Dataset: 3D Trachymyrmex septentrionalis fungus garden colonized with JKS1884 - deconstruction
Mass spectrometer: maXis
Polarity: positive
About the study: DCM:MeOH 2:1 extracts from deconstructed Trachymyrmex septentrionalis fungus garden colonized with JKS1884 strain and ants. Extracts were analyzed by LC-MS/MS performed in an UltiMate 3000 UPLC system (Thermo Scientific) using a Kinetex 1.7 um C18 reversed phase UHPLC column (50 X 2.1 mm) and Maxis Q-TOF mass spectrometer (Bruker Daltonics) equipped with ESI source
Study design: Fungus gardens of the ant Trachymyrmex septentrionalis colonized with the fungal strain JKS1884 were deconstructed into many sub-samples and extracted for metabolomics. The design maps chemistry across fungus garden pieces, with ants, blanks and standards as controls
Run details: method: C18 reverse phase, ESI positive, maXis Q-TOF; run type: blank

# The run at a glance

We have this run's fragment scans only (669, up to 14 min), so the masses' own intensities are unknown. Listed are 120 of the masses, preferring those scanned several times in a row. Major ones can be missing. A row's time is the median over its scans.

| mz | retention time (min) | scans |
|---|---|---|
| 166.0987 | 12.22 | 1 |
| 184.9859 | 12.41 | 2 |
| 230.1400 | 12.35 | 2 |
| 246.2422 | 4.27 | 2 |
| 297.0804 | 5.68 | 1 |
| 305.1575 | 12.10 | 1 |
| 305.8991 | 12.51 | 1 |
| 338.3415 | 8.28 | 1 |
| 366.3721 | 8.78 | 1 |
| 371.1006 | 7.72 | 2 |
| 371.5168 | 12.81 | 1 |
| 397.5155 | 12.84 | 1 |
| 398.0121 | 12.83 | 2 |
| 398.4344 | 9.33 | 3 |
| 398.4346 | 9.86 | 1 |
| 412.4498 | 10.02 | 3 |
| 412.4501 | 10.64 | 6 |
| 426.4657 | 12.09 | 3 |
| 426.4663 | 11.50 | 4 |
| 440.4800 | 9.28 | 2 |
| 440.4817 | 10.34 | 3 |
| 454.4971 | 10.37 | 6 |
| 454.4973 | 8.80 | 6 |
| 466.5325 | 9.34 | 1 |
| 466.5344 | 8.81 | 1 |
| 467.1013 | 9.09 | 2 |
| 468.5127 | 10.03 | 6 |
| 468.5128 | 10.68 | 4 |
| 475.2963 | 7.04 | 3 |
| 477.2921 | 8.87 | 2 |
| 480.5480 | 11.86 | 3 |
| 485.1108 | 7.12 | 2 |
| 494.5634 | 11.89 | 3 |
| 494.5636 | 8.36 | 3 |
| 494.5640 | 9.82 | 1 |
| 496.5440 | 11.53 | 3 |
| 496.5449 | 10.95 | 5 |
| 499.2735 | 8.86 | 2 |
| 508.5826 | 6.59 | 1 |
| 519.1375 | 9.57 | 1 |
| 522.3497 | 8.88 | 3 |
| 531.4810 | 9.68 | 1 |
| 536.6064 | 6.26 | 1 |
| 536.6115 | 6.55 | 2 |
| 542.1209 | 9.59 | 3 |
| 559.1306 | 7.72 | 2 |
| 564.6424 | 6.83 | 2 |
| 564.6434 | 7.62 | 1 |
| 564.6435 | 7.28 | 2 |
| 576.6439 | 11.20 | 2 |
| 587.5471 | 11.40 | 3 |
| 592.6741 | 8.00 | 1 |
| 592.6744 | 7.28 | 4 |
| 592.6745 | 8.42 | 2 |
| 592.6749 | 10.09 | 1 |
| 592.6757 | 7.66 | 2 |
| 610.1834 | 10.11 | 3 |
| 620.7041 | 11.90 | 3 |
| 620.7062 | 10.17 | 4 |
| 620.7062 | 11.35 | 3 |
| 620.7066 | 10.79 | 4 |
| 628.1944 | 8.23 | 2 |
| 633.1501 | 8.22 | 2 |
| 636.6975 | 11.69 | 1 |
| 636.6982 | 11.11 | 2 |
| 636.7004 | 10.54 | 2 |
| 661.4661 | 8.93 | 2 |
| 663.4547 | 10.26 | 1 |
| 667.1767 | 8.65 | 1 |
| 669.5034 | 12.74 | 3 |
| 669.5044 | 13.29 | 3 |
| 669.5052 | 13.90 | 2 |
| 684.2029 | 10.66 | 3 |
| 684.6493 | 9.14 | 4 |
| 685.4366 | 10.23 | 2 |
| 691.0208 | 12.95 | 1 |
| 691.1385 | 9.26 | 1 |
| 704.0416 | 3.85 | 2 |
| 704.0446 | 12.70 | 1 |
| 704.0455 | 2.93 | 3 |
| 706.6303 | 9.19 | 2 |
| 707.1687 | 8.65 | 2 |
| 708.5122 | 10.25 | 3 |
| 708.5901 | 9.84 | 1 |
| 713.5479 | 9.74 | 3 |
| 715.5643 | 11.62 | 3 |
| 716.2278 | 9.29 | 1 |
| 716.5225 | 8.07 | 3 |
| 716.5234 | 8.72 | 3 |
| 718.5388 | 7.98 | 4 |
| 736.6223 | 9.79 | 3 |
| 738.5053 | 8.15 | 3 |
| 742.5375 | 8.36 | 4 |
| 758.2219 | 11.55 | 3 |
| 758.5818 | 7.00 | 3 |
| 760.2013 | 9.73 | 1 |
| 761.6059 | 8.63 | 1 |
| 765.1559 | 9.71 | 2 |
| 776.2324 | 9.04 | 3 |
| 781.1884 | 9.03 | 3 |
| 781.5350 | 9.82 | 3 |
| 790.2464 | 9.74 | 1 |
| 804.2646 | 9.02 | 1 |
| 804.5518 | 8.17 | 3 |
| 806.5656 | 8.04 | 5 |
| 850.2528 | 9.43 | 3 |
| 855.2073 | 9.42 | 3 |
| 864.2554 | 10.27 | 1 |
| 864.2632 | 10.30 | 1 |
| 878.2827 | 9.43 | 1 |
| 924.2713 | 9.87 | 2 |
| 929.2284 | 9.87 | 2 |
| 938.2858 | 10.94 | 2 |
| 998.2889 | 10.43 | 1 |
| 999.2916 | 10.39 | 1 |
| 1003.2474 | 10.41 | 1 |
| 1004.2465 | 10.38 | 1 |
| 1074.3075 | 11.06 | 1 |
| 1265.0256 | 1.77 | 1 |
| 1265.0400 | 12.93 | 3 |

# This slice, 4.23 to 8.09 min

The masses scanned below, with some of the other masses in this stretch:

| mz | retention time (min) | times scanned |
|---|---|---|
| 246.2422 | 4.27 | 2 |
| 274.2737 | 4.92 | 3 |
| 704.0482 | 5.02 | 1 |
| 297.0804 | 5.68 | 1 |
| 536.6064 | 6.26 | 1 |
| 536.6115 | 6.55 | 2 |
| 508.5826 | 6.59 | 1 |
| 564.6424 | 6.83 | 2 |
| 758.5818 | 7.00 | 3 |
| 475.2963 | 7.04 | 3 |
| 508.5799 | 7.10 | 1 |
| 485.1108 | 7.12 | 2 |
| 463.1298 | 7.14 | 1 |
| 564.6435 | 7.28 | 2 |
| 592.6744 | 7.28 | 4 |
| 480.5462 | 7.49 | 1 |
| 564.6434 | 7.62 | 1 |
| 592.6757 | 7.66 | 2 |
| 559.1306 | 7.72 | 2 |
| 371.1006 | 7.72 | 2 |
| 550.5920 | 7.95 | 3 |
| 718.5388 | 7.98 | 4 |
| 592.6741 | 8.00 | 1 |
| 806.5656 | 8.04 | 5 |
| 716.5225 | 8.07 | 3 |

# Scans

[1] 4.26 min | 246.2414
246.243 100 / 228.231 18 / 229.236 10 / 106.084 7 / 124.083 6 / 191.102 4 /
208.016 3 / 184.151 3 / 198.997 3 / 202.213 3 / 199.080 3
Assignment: Ion formula C14H32NO2+; adduct and structure open. This scan alone may not settle the call.

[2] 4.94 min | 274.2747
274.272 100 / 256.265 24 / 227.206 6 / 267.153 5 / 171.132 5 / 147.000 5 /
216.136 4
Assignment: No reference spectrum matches. Ranked ion formulas (unconfirmed): C16H36NO2+ 0.72. Top candidate: [M+H]+ of C16H35NO2. Losses from the precursor: H2O to 256.265.

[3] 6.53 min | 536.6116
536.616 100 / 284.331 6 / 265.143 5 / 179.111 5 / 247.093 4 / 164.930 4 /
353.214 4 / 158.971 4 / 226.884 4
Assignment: Best ion formula, uncertain: C37H78N+.

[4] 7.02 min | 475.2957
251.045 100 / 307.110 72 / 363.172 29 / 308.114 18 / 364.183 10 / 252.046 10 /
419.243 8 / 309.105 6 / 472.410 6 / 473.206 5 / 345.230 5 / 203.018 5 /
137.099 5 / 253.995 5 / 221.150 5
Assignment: Best ion formula, uncertain: C28H44O4P+. This scan alone may not settle the call.

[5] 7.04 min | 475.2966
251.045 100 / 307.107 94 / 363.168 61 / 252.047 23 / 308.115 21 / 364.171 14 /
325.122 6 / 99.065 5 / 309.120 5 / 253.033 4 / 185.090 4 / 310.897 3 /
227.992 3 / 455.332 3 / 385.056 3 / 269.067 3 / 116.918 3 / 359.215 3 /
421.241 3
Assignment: Best ion formula, uncertain: C28H44O4P+. This scan alone may not settle the call.

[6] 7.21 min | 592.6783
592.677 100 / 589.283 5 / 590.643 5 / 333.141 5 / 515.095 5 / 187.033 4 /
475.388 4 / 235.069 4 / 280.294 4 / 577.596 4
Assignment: Best ion formula, uncertain: C41H86N+. This scan alone may not settle the call.

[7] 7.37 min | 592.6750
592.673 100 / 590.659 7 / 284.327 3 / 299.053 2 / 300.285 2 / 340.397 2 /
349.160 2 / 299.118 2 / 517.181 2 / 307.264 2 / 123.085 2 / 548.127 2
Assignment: Best ion formula, uncertain: C41H86N+.

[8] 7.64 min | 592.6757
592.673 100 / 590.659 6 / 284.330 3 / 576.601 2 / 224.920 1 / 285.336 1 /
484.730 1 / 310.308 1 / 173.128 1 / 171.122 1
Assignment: Best ion formula, uncertain: C41H86N+.

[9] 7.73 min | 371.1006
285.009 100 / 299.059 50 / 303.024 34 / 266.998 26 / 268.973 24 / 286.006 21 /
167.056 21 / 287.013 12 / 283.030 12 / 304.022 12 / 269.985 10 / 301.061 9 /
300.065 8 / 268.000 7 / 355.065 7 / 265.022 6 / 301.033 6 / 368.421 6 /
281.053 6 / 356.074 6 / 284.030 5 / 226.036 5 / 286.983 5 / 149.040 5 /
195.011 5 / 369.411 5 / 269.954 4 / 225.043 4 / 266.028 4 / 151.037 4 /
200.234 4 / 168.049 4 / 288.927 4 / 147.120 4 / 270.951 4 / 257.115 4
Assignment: Reads as siloxane background ion. (p = 0.95)

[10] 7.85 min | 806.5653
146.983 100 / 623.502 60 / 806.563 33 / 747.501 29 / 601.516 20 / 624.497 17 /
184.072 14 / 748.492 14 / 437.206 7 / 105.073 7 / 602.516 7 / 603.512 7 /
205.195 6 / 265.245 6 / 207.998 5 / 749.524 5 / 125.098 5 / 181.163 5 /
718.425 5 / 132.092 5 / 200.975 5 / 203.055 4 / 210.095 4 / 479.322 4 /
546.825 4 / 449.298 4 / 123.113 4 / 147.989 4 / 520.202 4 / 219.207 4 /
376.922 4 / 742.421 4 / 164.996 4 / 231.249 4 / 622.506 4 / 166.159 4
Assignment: Best ion formula, uncertain: C44H82NNaO8P+. (p = 0.74). Likely class: Glycerophospholipids.
Peaks:
m/z 146.983 C2H5NaO4P+
m/z 205.195 C15H25+
m/z 207.998 C3H8NNaO6P+
m/z 601.516 C37H70NaO4+
m/z 748.492 C40H72NNaO8P+ (loss of C4H10)
m/z 806.563 C44H82NNaO8P+ precursor

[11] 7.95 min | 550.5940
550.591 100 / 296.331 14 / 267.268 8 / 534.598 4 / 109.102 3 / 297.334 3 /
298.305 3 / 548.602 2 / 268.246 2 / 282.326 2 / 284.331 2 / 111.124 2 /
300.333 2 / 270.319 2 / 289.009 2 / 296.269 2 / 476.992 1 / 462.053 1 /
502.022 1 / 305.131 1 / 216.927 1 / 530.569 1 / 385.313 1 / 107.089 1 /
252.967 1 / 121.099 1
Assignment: Best ion formula, uncertain: C37H76NO+. This scan alone may not settle the call.

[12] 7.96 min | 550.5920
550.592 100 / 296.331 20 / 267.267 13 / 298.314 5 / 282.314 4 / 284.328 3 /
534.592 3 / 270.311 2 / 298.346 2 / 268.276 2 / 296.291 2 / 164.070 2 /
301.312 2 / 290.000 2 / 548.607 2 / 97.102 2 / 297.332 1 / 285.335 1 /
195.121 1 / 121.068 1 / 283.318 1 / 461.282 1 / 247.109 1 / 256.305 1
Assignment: Best ion formula, uncertain: C37H76NO+. This scan alone may not settle the call.

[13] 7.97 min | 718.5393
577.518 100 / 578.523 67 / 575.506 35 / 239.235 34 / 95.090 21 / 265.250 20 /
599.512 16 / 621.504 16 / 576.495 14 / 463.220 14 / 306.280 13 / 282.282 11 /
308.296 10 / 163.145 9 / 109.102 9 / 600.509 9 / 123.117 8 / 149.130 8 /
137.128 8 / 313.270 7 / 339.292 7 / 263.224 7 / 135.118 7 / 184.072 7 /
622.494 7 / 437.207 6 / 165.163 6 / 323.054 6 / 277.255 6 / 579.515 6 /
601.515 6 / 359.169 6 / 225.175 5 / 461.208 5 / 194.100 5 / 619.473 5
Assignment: Ion formula C39H77NO8P+; adduct and structure open.

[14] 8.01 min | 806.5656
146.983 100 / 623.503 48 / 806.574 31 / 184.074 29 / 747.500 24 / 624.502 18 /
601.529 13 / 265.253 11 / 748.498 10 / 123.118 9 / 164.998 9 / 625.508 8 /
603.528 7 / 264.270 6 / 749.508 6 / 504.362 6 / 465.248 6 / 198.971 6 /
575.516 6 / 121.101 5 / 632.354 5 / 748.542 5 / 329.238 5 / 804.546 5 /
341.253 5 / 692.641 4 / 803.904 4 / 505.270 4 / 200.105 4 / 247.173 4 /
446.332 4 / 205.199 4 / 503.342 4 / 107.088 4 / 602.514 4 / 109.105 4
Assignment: Best ion formula, uncertain: C46H81NO8P+. (p = 0.63).
Peaks:
m/z 121.101 C9H13+
m/z 123.118 C9H15+
m/z 184.074 C5H15NO4P+
m/z 200.105 C6H19NO4P+
m/z 264.270 C18H34N+
m/z 265.253 C18H33O+
m/z 504.362 C30H51NO3P+
m/z 505.270 C28H42O6P+
m/z 575.516 C34H72O4P+
m/z 624.502 C40H66NO4+ (loss of C6H15O4P)
m/z 747.500 C43H72O8P+ (loss of C3H9N)
m/z 806.574 C46H81NO8P+ precursor

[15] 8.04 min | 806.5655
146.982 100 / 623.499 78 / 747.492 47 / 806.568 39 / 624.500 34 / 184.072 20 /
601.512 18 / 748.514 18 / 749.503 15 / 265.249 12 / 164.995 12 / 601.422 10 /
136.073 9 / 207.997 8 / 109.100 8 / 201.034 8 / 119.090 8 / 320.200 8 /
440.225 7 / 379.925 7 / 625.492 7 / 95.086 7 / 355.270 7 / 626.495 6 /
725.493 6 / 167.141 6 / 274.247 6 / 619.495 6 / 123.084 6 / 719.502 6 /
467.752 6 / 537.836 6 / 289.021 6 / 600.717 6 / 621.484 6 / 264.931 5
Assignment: Best ion formula, uncertain: C46H81NO8P+.

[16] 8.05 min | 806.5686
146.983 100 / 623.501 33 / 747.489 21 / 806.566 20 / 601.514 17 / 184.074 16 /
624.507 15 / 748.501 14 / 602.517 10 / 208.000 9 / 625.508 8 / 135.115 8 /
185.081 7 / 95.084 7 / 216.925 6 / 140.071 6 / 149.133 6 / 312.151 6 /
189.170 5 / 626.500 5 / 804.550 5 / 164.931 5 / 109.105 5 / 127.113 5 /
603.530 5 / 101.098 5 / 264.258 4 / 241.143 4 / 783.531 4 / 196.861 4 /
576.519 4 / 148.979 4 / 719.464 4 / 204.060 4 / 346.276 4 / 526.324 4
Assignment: Best ion formula, uncertain: C44H82NNaO8P+. (p = 0.74). Likely class: Glycerophospholipids.
Peaks:
m/z 140.071 C7H10NO2+
m/z 146.983 C4H4O4P+
m/z 149.133 C11H17+
m/z 185.081 C9H13O4+
m/z 208.000 C3H8NNaO6P+
m/z 241.143 C13H21O4+
m/z 748.501 C41H74NaO8P+•
m/z 806.566 C44H82NNaO8P+ precursor

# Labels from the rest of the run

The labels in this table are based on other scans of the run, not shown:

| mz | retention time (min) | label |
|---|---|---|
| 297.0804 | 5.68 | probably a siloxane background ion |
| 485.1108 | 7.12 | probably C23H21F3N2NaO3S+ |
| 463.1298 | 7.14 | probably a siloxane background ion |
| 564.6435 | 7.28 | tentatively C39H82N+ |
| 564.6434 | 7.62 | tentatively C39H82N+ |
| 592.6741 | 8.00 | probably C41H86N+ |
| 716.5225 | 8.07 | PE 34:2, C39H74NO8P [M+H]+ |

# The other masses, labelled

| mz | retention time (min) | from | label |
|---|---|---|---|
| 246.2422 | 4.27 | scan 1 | probably C14H32NO2+ |
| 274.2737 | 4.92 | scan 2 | no label |
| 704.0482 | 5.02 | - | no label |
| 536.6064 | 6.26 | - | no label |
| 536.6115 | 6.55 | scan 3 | tentatively C37H78N+ |
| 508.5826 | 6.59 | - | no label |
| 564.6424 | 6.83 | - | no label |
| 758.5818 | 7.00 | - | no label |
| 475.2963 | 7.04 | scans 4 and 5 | tentatively C28H44O4P+ |
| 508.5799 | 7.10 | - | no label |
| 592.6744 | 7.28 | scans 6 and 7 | tentatively C41H86N+ |
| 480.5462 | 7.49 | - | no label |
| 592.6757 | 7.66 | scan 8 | tentatively C41H86N+ |
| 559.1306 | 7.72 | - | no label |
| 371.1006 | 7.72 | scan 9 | probably a siloxane background ion |
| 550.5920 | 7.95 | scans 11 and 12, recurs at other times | tentatively C37H76NO+ (perhaps background, or a peak's tail) |
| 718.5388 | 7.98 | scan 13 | probably C39H77NO8P+ |
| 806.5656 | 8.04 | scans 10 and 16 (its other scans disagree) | tentatively C44H82NNaO8P+ |